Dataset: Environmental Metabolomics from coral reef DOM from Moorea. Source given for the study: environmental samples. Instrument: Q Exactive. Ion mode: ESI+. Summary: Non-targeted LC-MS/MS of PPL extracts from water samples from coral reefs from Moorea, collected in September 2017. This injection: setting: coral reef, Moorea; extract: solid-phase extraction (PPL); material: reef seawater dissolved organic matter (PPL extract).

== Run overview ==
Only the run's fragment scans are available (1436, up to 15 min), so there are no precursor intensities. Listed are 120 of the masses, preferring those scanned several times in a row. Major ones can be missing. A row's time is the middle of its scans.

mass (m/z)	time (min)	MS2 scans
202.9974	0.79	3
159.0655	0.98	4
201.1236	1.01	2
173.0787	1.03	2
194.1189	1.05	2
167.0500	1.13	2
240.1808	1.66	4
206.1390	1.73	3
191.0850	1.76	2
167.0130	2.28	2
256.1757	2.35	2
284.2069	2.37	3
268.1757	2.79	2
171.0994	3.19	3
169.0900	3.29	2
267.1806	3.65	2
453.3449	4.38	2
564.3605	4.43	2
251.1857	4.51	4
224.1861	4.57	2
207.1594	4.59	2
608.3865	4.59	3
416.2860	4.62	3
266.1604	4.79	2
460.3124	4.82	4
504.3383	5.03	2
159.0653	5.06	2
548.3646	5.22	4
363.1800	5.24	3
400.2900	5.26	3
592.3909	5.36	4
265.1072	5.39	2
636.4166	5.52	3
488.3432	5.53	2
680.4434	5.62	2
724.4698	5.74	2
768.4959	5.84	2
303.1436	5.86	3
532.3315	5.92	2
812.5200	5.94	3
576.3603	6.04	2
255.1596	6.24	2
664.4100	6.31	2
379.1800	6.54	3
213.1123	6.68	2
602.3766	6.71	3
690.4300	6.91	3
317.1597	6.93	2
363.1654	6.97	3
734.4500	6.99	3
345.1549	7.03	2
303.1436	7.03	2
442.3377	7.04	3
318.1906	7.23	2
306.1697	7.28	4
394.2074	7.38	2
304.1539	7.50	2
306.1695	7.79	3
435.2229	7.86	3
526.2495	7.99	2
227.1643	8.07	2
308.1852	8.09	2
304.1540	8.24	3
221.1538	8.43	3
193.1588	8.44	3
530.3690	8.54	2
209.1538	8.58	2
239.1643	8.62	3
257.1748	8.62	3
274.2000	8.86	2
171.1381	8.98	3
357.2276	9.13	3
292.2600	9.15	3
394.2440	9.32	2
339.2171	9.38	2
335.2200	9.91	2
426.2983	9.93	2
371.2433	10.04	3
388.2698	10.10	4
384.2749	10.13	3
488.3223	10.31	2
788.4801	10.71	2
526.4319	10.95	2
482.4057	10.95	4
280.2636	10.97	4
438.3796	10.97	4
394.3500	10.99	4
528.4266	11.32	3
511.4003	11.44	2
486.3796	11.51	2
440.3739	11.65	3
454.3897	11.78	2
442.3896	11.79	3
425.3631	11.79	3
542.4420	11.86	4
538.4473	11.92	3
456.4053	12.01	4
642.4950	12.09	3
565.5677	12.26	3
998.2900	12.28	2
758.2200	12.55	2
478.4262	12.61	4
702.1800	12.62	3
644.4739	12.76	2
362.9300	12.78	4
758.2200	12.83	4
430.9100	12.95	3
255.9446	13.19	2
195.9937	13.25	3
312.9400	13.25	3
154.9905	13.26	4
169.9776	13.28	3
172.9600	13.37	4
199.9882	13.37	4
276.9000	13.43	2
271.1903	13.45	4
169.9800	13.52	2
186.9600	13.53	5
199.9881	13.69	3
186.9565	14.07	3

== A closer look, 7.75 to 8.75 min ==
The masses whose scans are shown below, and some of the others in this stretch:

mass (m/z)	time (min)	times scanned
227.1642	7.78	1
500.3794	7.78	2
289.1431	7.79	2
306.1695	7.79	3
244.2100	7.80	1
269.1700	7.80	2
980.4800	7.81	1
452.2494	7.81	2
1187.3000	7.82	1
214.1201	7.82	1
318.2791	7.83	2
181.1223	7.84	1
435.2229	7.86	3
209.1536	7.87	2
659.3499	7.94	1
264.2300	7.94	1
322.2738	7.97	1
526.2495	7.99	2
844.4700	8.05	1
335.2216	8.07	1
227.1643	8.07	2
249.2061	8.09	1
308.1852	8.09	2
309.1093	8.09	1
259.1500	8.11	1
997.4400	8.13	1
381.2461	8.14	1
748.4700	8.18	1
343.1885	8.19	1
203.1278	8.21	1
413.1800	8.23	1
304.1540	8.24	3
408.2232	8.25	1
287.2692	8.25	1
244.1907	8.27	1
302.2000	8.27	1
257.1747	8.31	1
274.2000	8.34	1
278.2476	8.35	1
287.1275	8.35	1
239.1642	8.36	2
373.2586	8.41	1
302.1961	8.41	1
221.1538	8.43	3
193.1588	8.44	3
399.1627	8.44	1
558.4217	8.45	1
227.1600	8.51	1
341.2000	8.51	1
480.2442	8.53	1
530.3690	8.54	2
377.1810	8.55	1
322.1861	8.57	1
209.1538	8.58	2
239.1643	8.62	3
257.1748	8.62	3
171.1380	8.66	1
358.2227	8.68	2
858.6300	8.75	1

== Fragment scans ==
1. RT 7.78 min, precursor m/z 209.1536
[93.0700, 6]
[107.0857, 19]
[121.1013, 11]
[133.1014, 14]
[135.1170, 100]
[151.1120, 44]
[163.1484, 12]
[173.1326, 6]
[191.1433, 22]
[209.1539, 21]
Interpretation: The ion is C13H21O2+.
Peak assignments: 93.0700 = C7H9+ | 107.0857 = C8H11+ | 121.1013 = C9H13+ (loss of C4H8O2) | 133.1014 = C10H13+ (loss of C3H8O2) | 135.1170 = C10H15+ (loss of C3H6O2) | 151.1120 = C10H15O+ (loss of C3H6O) | 163.1484 = C12H19+ (loss of CH2O2) | 173.1326 = C13H17+ (loss of 2 H2O) | 191.1433 = C13H19O+ (loss of H2O) | 209.1539 = C13H21O2+ (precursor)

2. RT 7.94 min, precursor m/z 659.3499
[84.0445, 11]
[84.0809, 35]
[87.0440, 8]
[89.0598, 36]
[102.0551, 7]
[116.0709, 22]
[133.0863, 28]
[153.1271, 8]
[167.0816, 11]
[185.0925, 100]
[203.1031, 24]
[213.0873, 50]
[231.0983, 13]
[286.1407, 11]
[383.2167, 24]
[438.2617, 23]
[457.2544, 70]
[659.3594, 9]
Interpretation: Small ions: 167.0816 C8H11N2O2+, 133.0863 C6H13O3+, 116.0709 C5H10NO2+, 102.0551 C4H8NO2+, 89.0598 C4H9O2+, 87.0440 C4H7O2+, 84.0809 C5H10N+, 84.0445 C4H6NO+. Commonly read as 133.0863 (polyethylene glycol unit), 89.0598 (polyethylene glycol unit), 84.0809 (lysine or pipecolate immonium), though other structures fit. No confident formula. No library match.

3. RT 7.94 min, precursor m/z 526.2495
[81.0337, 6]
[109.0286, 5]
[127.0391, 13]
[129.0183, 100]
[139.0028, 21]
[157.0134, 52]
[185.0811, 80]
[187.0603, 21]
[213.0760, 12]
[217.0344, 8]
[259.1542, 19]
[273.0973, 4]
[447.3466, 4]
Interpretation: Likely formula C22H36O13 ([M+NH4]+, ion C22H40NO13+).
Peak assignments: 81.0337 = C5H5O+ | 109.0286 = C6H5O2+ | 127.0391 = C6H7O3+ | 129.0183 = C5H5O4+ | 157.0134 = C6H5O5+ | 185.0811 = C9H13O4+ | 187.0603 = C8H11O5+ | 213.0760 = C10H13O5+ | 217.0344 = C8H9O7+ | 259.1542 = C13H23O5+ | 273.0973 = C12H17O7+

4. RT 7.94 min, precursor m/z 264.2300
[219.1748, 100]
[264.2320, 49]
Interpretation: Ion formula probably C17H30NO+.
Peak assignments: 219.1748 = C15H23O+ (loss of C2H7N) | 264.2320 = C17H30NO+ (precursor)

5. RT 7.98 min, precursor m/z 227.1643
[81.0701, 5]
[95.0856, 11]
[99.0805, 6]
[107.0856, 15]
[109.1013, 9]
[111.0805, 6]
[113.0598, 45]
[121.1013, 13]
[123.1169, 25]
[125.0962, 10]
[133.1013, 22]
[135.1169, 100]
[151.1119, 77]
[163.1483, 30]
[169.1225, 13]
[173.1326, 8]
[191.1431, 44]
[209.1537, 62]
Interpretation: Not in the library, but it fragments like Loliolide (CC1(C)CC(O)CC2(C)OC(=O)C=C12) offset by +30.0470 = +C2H6. That gives C13H22O3 ([M+H]+). The scaffold is a hypothesis.
Peak assignments: 81.0701 = C6H9+ | 95.0856 = C7H11+ | 107.0856 = C8H11+ | 109.1013 = C8H13+ | 113.0598 = C6H9O2+ | 121.1013 = C9H13+ | 123.1169 = C9H15+ | 125.0962 = C8H13O+ | 133.1013 = C10H13+ | 135.1169 = C10H15+ (loss of C3H8O3) | 151.1119 = C10H15O+ (loss of C3H8O2) | 163.1483 = C12H19+ (loss of CH2O2 + H2O) | 169.1225 = C10H17O2+ (loss of C3H6O) | 173.1326 = C13H17+ (loss of 3 H2O) | 191.1431 = C13H19O+ (loss of 2 H2O) | 209.1537 = C13H21O2+ (loss of H2O)

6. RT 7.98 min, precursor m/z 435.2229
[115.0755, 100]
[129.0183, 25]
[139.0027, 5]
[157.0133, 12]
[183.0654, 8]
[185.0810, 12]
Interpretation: Likely formula C20H34O10 ([M+H]+, ion C20H35O10+). Likely class: Carboxylic acids and derivatives.
Peak assignments: 115.0755 = C6H11O2+ | 129.0183 = C5H5O4+ | 157.0133 = C6H5O5+ | 183.0654 = C9H11O4+ | 185.0810 = C9H13O4+

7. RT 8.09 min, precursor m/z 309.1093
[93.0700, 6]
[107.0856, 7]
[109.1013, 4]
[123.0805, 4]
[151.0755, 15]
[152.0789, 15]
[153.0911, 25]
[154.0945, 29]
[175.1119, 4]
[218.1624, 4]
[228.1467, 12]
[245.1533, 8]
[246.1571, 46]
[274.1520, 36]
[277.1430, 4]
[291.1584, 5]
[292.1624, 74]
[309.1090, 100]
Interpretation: The ion is C17H18NaO4+. This ion alone may not settle the call. Some main peaks are unassigned, so the spectrum may be mixed.

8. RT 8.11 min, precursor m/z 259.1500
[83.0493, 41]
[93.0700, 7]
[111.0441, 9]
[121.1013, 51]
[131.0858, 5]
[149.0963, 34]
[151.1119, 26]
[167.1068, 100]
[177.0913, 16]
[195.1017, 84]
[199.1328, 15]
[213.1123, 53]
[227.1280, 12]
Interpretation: Small ions: 131.0858 C10H11+, 121.1013 C9H13+, 93.0700 C7H9+. No confident formula. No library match.

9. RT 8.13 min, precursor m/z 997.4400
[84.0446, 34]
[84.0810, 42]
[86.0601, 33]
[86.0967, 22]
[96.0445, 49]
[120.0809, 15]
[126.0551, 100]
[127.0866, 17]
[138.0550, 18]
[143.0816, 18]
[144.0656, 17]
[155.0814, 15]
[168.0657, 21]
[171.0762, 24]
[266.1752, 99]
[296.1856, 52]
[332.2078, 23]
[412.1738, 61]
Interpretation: Small ions: 171.0762 C7H11N2O3+, 168.0657 C8H10NO3+, 155.0814 C7H11N2O2+, 144.0656 C6H10NO3+, 143.0816 C6H11N2O2+, 138.0550 C7H8NO2+, 127.0866 C6H11N2O+, 126.0551 C6H8NO2+, 120.0809 C8H10N+, 96.0445 C5H6NO+, 86.0967 C5H12N+, 86.0601 C4H8NO+, 84.0810 C5H10N+, 84.0446 C4H6NO+. Commonly read as 120.0809 (phenylalanine immonium), 86.0967 (leucine or isoleucine immonium), 84.0810 (lysine or pipecolate immonium), though other structures fit. No confident formula. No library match.

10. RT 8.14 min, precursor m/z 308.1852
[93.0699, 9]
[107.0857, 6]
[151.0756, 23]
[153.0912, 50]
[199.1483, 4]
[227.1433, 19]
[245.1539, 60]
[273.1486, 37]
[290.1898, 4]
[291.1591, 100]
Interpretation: Likely formula C17H22O4 ([M+NH4]+, ion C17H26NO4+).
Peak assignments: 93.0699 = C7H9+ | 107.0857 = C8H11+ | 151.0756 = C9H11O2+ | 153.0912 = C9H13O2+ | 199.1483 = C15H19+ | 227.1433 = C16H19O+ | 245.1539 = C16H21O2+ (loss of CH5NO2) | 273.1486 = C17H21O3+ (loss of H2O + NH3) | 291.1591 = C17H23O4+ (loss of NH3)

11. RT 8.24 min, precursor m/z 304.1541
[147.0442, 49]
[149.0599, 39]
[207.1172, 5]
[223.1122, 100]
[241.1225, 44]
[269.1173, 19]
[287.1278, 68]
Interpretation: Likely formula C17H18O4 ([M+NH4]+, ion C17H22NO4+).
Peak assignments: 147.0442 = C9H7O2+ | 149.0599 = C9H9O2+ | 207.1172 = C16H15+ | 223.1122 = C16H15O+ | 241.1225 = C16H17O2+ (loss of CH5NO2) | 269.1173 = C17H17O3+ (loss of H2O + NH3) | 287.1278 = C17H19O4+ (loss of NH3)

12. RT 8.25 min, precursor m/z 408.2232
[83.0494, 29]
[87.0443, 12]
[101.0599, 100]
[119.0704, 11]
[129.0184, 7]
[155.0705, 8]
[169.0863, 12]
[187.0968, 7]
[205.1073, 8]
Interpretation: Likely formula C18H30O9 ([M+NH4]+, ion C18H34NO9+). Likely class: Carboxylic acids and derivatives.
Peak assignments: 83.0494 = C5H7O+ | 87.0443 = C4H7O2+ | 101.0599 = C5H9O2+ | 119.0704 = C5H11O3+ | 129.0184 = C5H5O4+ | 155.0705 = C8H11O3+ | 169.0863 = C9H13O3+ | 187.0968 = C9H15O4+ | 205.1073 = C9H17O5+

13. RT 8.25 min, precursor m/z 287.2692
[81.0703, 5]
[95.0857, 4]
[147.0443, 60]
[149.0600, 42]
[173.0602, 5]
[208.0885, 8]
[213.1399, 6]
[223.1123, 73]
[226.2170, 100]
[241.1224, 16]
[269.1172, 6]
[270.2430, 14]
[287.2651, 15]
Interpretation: Likely formula C16H34N2O2 ([M+H]+, ion C16H35N2O2+).

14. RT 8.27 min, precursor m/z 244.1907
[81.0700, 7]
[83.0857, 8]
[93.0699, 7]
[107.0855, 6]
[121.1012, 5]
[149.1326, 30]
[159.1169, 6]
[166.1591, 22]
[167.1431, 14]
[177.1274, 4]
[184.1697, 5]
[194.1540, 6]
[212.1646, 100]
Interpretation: Likely formula C13H25NO3 ([M+H]+, ion C13H26NO3+).
Peak assignments: 81.0700 = C6H9+ | 83.0857 = C6H11+ | 93.0699 = C7H9+ | 107.0855 = C8H11+ | 121.1012 = C9H13+ | 149.1326 = C11H17+ | 159.1169 = C12H15+ | 166.1591 = C11H20N+ (loss of C2H6O3) | 167.1431 = C11H19O+ (loss of C2H7NO2) | 177.1274 = C12H17O+ | 184.1697 = C11H22NO+ (loss of C2H4O2) | 194.1540 = C12H20NO+ | 212.1646 = C12H22NO2+ (loss of CH4O)

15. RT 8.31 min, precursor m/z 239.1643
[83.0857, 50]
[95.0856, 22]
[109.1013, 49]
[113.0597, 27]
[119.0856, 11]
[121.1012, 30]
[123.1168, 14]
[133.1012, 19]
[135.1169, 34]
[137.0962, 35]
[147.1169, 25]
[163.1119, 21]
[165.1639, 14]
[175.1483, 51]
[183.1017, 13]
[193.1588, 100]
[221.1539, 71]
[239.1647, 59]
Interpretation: The ion is C14H23O3+.
Peak assignments: 83.0857 = C6H11+ | 95.0856 = C7H11+ | 109.1013 = C8H13+ | 113.0597 = C6H9O2+ | 119.0856 = C9H11+ | 121.1012 = C9H13+ | 123.1168 = C9H15+ | 133.1012 = C10H13+ | 135.1169 = C10H15+ | 137.0962 = C9H13O+ | 147.1169 = C11H15+ (loss of C3H8O3) | 163.1119 = C11H15O+ (loss of C3H8O2) | 165.1639 = C12H21+ (loss of C2H2O3) | 175.1483 = C13H19+ (loss of CH2O2 + H2O) | 183.1017 = C10H15O3+ (loss of C4H8) | 193.1588 = C13H21O+ (loss of CH2O2) | 221.1539 = C14H21O2+ (loss of H2O) | 239.1647 = C14H23O3+ (precursor)

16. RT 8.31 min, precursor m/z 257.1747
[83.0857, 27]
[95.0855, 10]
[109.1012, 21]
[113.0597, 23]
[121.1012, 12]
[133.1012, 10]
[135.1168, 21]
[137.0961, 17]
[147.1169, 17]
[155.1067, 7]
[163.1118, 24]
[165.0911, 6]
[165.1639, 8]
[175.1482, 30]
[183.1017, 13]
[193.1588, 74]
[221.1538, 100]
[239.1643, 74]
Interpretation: The ion is C14H25O4+.
Peak assignments: 83.0857 = C6H11+ | 95.0855 = C7H11+ | 109.1012 = C8H13+ | 113.0597 = C6H9O2+ | 121.1012 = C9H13+ | 133.1012 = C10H13+ | 135.1168 = C10H15+ | 137.0961 = C9H13O+ | 147.1169 = C11H15+ | 155.1067 = C9H15O2+ | 163.1118 = C11H15O+ | 165.1639 = C12H21+ (loss of C2H4O4) | 175.1482 = C13H19+ | 183.1017 = C10H15O3+ (loss of C4H10O) | 193.1588 = C13H21O+ (loss of CH2O2 + H2O) | 221.1538 = C14H21O2+ (loss of 2 H2O) | 239.1643 = C14H23O3+ (loss of H2O)

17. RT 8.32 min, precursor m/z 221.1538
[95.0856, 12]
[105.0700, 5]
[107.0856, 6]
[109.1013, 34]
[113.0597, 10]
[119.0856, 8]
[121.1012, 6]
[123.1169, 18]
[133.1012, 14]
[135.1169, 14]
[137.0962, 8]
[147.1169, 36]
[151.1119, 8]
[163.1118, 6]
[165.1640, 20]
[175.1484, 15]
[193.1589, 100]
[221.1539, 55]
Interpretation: The ion is C14H21O2+.
Peak assignments: 95.0856 = C7H11+ | 105.0700 = C8H9+ | 107.0856 = C8H11+ | 109.1013 = C8H13+ | 113.0597 = C6H9O2+ | 119.0856 = C9H11+ | 121.1012 = C9H13+ | 123.1169 = C9H15+ (loss of C5H6O2) | 133.1012 = C10H13+ (loss of C4H8O2) | 135.1169 = C10H15+ (loss of C4H6O2) | 137.0962 = C9H13O+ (loss of C5H8O) | 147.1169 = C11H15+ (loss of C3H6O2) | 151.1119 = C10H15O+ (loss of C4H6O) | 163.1118 = C11H15O+ (loss of C3H6O) | 165.1640 = C12H21+ (loss of C2O2) | 175.1484 = C13H19+ (loss of CH2O2) | 193.1589 = C13H21O+ (loss of CO) | 221.1539 = C14H21O2+ (precursor)

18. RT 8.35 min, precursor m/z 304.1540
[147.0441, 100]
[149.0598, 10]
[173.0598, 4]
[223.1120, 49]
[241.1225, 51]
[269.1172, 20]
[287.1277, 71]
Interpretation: Likely formula C17H18O4 ([M+NH4]+, ion C17H22NO4+).
Peak assignments: 147.0441 = C9H7O2+ | 149.0598 = C9H9O2+ | 173.0598 = C11H9O2+ | 223.1120 = C16H15O+ | 241.1225 = C16H17O2+ (loss of CH5NO2) | 269.1172 = C17H17O3+ (loss of H2O + NH3) | 287.1277 = C17H19O4+ (loss of NH3)

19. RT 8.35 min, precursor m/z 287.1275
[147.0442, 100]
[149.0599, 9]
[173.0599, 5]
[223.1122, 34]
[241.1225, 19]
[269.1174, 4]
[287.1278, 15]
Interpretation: The ion is C17H19O4+.
Peak assignments: 147.0442 = C9H7O2+ | 149.0599 = C9H9O2+ | 173.0599 = C11H9O2+ | 223.1122 = C16H15O+ (loss of CH2O2 + H2O) | 241.1225 = C16H17O2+ (loss of CH2O2) | 269.1174 = C17H17O3+ (loss of H2O) | 287.1278 = C17H19O4+ (precursor)

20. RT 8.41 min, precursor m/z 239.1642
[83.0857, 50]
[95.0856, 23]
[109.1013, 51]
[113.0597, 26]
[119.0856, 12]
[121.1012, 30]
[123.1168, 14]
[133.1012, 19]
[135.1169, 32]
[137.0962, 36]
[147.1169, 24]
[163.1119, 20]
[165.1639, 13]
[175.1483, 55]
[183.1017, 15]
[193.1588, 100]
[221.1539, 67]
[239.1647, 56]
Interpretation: The ion is C14H23O3+.
Peak assignments: 83.0857 = C6H11+ | 95.0856 = C7H11+ | 109.1013 = C8H13+ | 113.0597 = C6H9O2+ | 119.0856 = C9H11+ | 121.1012 = C9H13+ | 123.1168 = C9H15+ | 133.1012 = C10H13+ | 135.1169 = C10H15+ | 137.0962 = C9H13O+ | 147.1169 = C11H15+ (loss of C3H8O3) | 163.1119 = C11H15O+ (loss of C3H8O2) | 165.1639 = C12H21+ (loss of C2H2O3) | 175.1483 = C13H19+ (loss of CH2O2 + H2O) | 183.1017 = C10H15O3+ (loss of C4H8) | 193.1588 = C13H21O+ (loss of CH2O2) | 221.1539 = C14H21O2+ (loss of H2O) | 239.1647 = C14H23O3+ (precursor)

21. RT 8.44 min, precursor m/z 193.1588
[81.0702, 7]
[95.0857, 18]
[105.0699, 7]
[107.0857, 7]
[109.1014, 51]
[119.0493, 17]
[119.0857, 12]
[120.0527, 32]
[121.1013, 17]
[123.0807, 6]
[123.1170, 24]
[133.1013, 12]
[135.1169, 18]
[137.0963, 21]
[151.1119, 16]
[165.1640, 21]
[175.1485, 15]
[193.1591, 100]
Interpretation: The ion is C13H21O+.
Peak assignments: 81.0702 = C6H9+ | 95.0857 = C7H11+ (loss of C6H10O) | 105.0699 = C8H9+ (loss of C5H12O) | 107.0857 = C8H11+ (loss of C5H10O) | 109.1014 = C8H13+ (loss of C5H8O) | 119.0857 = C9H11+ (loss of C4H10O) | 121.1013 = C9H13+ (loss of C4H8O) | 123.0807 = C8H11O+ (loss of C5H10) | 123.1170 = C9H15+ (loss of C4H6O) | 133.1013 = C10H13+ (loss of C3H8O) | 135.1169 = C10H15+ (loss of C3H6O) | 137.0963 = C9H13O+ (loss of C4H8) | 151.1119 = C10H15O+ (loss of C3H6) | 165.1640 = C12H21+ (loss of CO) | 175.1485 = C13H19+ (loss of H2O) | 193.1591 = C13H21O+ (precursor)

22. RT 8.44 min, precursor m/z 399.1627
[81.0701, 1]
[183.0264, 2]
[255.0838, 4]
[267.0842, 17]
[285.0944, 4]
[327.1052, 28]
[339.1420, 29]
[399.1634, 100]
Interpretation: Likely formula C17H28O9 ([M+Na]+, ion C17H28NaO9+).
Peak assignments: 81.0701 = C6H9+ | 183.0264 = C6H8NaO5+ | 255.0838 = C10H16NaO6+ | 267.0842 = C11H16NaO6+ | 285.0944 = C11H18NaO7+ | 327.1052 = C13H20NaO8+ (loss of C4H8O) | 339.1420 = C15H24NaO7+ (loss of C2H4O2) | 399.1634 = C17H28NaO9+ (precursor)

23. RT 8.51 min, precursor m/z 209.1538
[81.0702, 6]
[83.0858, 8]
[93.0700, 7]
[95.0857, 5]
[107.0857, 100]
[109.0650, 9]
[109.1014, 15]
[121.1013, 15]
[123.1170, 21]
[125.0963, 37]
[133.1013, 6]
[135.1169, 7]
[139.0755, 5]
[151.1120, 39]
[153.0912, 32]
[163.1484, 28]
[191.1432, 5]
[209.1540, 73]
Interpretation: The ion is C13H21O2+.
Peak assignments: 81.0702 = C6H9+ | 83.0858 = C6H11+ | 93.0700 = C7H9+ | 95.0857 = C7H11+ | 107.0857 = C8H11+ | 109.0650 = C7H9O+ | 109.1014 = C8H13+ | 121.1013 = C9H13+ (loss of C4H8O2) | 123.1170 = C9H15+ (loss of C4H6O2) | 125.0963 = C8H13O+ (loss of C5H8O) | 133.1013 = C10H13+ (loss of C3H8O2) | 135.1169 = C10H15+ (loss of C3H6O2) | 139.0755 = C8H11O2+ (loss of C5H10) | 151.1120 = C10H15O+ (loss of C3H6O) | 153.0912 = C9H13O2+ (loss of C4H8) | 163.1484 = C12H19+ (loss of CH2O2) | 191.1432 = C13H19O+ (loss of H2O) | 209.1540 = C13H21O2+ (precursor)

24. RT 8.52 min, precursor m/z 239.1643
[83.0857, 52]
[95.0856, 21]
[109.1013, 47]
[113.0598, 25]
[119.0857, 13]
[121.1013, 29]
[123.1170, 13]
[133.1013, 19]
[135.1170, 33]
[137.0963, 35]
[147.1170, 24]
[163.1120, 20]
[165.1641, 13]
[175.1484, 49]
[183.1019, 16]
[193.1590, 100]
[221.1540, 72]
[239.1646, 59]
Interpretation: The ion is C14H23O3+.
Peak assignments: 83.0857 = C6H11+ | 95.0856 = C7H11+ | 109.1013 = C8H13+ | 113.0598 = C6H9O2+ | 119.0857 = C9H11+ | 121.1013 = C9H13+ | 123.1170 = C9H15+ | 133.1013 = C10H13+ | 135.1170 = C10H15+ | 137.0963 = C9H13O+ | 147.1170 = C11H15+ (loss of C3H8O3) | 163.1120 = C11H15O+ (loss of C3H8O2) | 165.1641 = C12H21+ (loss of C2H2O3) | 175.1484 = C13H19+ (loss of CH2O2 + H2O) | 183.1019 = C10H15O3+ (loss of C4H8) | 193.1590 = C13H21O+ (loss of CH2O2) | 221.1540 = C14H21O2+ (loss of H2O) | 239.1646 = C14H23O3+ (precursor)

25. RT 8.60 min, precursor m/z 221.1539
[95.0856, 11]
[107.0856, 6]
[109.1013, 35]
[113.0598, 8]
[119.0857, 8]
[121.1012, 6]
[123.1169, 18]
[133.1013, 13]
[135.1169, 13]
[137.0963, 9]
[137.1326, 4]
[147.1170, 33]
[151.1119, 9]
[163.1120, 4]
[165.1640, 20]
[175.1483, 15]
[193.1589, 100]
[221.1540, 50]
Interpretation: The ion is C14H21O2+.
Peak assignments: 95.0856 = C7H11+ | 107.0856 = C8H11+ | 109.1013 = C8H13+ | 113.0598 = C6H9O2+ | 119.0857 = C9H11+ | 121.1012 = C9H13+ | 123.1169 = C9H15+ (loss of C5H6O2) | 133.1013 = C10H13+ (loss of C4H8O2) | 135.1169 = C10H15+ (loss of C4H6O2) | 137.0963 = C9H13O+ (loss of C5H8O) | 137.1326 = C10H17+ (loss of C4H4O2) | 147.1170 = C11H15+ (loss of C3H6O2) | 151.1119 = C10H15O+ (loss of C4H6O) | 163.1120 = C11H15O+ (loss of C3H6O) | 165.1640 = C12H21+ (loss of C2O2) | 175.1483 = C13H19+ (loss of CH2O2) | 193.1589 = C13H21O+ (loss of CO) | 221.1540 = C14H21O2+ (precursor)

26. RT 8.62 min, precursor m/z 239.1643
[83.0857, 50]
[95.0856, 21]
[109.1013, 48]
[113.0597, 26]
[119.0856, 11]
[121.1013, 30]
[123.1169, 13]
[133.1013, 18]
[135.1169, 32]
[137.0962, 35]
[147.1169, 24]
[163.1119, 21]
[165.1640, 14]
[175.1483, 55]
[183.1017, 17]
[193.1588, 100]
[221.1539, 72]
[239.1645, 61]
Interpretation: The ion is C14H23O3+.
Peak assignments: 83.0857 = C6H11+ | 95.0856 = C7H11+ | 109.1013 = C8H13+ | 113.0597 = C6H9O2+ | 119.0856 = C9H11+ | 121.1013 = C9H13+ | 123.1169 = C9H15+ | 133.1013 = C10H13+ | 135.1169 = C10H15+ | 137.0962 = C9H13O+ | 147.1169 = C11H15+ (loss of C3H8O3) | 163.1119 = C11H15O+ (loss of C3H8O2) | 165.1640 = C12H21+ (loss of C2H2O3) | 175.1483 = C13H19+ (loss of CH2O2 + H2O) | 183.1017 = C10H15O3+ (loss of C4H8) | 193.1588 = C13H21O+ (loss of CH2O2) | 221.1539 = C14H21O2+ (loss of H2O) | 239.1645 = C14H23O3+ (precursor)

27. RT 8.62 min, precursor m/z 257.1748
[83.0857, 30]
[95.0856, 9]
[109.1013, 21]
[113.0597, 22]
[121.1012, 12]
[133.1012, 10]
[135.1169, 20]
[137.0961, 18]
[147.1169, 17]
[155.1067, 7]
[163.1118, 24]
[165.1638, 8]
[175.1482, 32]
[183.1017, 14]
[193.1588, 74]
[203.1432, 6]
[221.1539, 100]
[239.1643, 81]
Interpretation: The ion is C14H25O4+. Likely class: Fatty Acyls.
Peak assignments: 83.0857 = C6H11+ | 95.0856 = C7H11+ | 109.1013 = C8H13+ | 113.0597 = C6H9O2+ | 121.1012 = C9H13+ | 133.1012 = C10H13+ | 135.1169 = C10H15+ | 137.0961 = C9H13O+ | 147.1169 = C11H15+ | 155.1067 = C9H15O2+ | 163.1118 = C11H15O+ | 165.1638 = C12H21+ (loss of C2H4O4) | 175.1482 = C13H19+ | 183.1017 = C10H15O3+ (loss of C4H10O) | 193.1588 = C13H21O+ (loss of CH2O2 + H2O) | 203.1432 = C14H19O+ (loss of 3 H2O) | 221.1539 = C14H21O2+ (loss of 2 H2O) | 239.1643 = C14H23O3+ (loss of H2O)

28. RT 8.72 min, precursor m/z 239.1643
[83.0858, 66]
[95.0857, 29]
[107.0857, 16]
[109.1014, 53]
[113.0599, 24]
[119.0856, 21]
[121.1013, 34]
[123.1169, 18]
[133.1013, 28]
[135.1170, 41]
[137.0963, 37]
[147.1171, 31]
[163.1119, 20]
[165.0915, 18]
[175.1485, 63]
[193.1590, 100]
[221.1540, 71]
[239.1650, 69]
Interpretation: The ion is C14H23O3+.
Peak assignments: 83.0858 = C6H11+ | 95.0857 = C7H11+ | 107.0857 = C8H11+ | 109.1014 = C8H13+ | 113.0599 = C6H9O2+ | 119.0856 = C9H11+ | 121.1013 = C9H13+ | 123.1169 = C9H15+ | 133.1013 = C10H13+ | 135.1170 = C10H15+ | 137.0963 = C9H13O+ | 147.1171 = C11H15+ (loss of C3H8O3) | 163.1119 = C11H15O+ (loss of C3H8O2) | 165.0915 = C10H13O2+ (loss of C4H10O) | 175.1485 = C13H19+ (loss of CH2O2 + H2O) | 193.1590 = C13H21O+ (loss of CH2O2) | 221.1540 = C14H21O2+ (loss of H2O) | 239.1650 = C14H23O3+ (precursor)

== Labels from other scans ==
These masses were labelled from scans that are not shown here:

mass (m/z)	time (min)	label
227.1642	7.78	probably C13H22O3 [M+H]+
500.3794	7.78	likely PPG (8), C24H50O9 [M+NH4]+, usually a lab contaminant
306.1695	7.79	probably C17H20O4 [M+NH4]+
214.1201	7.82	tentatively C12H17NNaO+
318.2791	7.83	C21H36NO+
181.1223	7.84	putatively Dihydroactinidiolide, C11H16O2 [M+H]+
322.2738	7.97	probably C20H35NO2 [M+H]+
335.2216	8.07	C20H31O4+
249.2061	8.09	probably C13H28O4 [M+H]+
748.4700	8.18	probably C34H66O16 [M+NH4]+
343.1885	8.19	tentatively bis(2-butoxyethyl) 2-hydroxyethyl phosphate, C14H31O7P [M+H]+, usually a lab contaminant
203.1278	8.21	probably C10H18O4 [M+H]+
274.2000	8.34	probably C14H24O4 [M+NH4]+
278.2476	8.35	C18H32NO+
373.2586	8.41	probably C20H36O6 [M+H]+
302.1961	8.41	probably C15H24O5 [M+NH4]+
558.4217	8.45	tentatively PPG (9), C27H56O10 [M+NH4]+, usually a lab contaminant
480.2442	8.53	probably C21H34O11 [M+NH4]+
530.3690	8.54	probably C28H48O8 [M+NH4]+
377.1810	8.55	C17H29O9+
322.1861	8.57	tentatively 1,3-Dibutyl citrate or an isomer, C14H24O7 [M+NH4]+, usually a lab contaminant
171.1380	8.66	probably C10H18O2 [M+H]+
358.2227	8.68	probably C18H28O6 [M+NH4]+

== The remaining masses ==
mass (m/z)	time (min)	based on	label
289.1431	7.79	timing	probably [M+H]+ of the molecule that gives 306.1695 (C17H20O4)
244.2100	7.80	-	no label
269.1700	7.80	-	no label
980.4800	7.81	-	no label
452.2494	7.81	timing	probably [M+NH4]+ of the molecule that gives 435.2229 (C20H34O10)
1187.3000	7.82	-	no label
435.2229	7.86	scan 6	probably C20H34O10 [M+H]+
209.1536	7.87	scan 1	C13H21O2+
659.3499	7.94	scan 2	no label
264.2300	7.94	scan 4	tentatively C17H30NO+
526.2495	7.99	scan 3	probably C22H36O13 [M+NH4]+
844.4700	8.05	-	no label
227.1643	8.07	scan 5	probably C13H22O3 [M+H]+
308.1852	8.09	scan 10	probably C17H22O4 [M+NH4]+
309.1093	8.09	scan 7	probably C17H18NaO4+ (the spectrum may be mixed)
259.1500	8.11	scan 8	no label
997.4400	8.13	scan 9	no label
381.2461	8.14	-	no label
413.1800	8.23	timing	probably [M+Na]+ of the molecule that gives 408.2232 (C18H30O9)
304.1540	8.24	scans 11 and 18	probably C17H18O4 [M+NH4]+
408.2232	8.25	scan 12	probably C18H30O9 [M+NH4]+
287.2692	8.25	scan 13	probably C16H34N2O2 [M+H]+
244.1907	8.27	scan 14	probably C13H25NO3 [M+H]+
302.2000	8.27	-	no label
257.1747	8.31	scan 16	C14H25O4+
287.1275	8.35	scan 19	C17H19O4+
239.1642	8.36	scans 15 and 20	C14H23O3+
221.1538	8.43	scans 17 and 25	C14H21O2+
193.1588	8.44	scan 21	C13H21O+
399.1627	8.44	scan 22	probably C17H28O9 [M+Na]+
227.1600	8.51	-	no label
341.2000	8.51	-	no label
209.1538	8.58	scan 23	C13H21O2+
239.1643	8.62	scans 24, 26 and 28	C14H23O3+
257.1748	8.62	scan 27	C14H25O4+
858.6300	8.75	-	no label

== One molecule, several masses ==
- At 7.79 min, 2 masses probably come from one molecule, C17H20O4: 306.1695 [M+NH4]+ and 289.1431 [M+H]+.
- At 7.86 min, 2 masses probably come from one molecule, C20H34O10: 435.2229 [M+H]+ and 452.2494 [M+NH4]+.
- At 8.25 min, 2 masses probably come from one molecule, C18H30O9: 408.2232 [M+NH4]+ and 413.1800 [M+Na]+.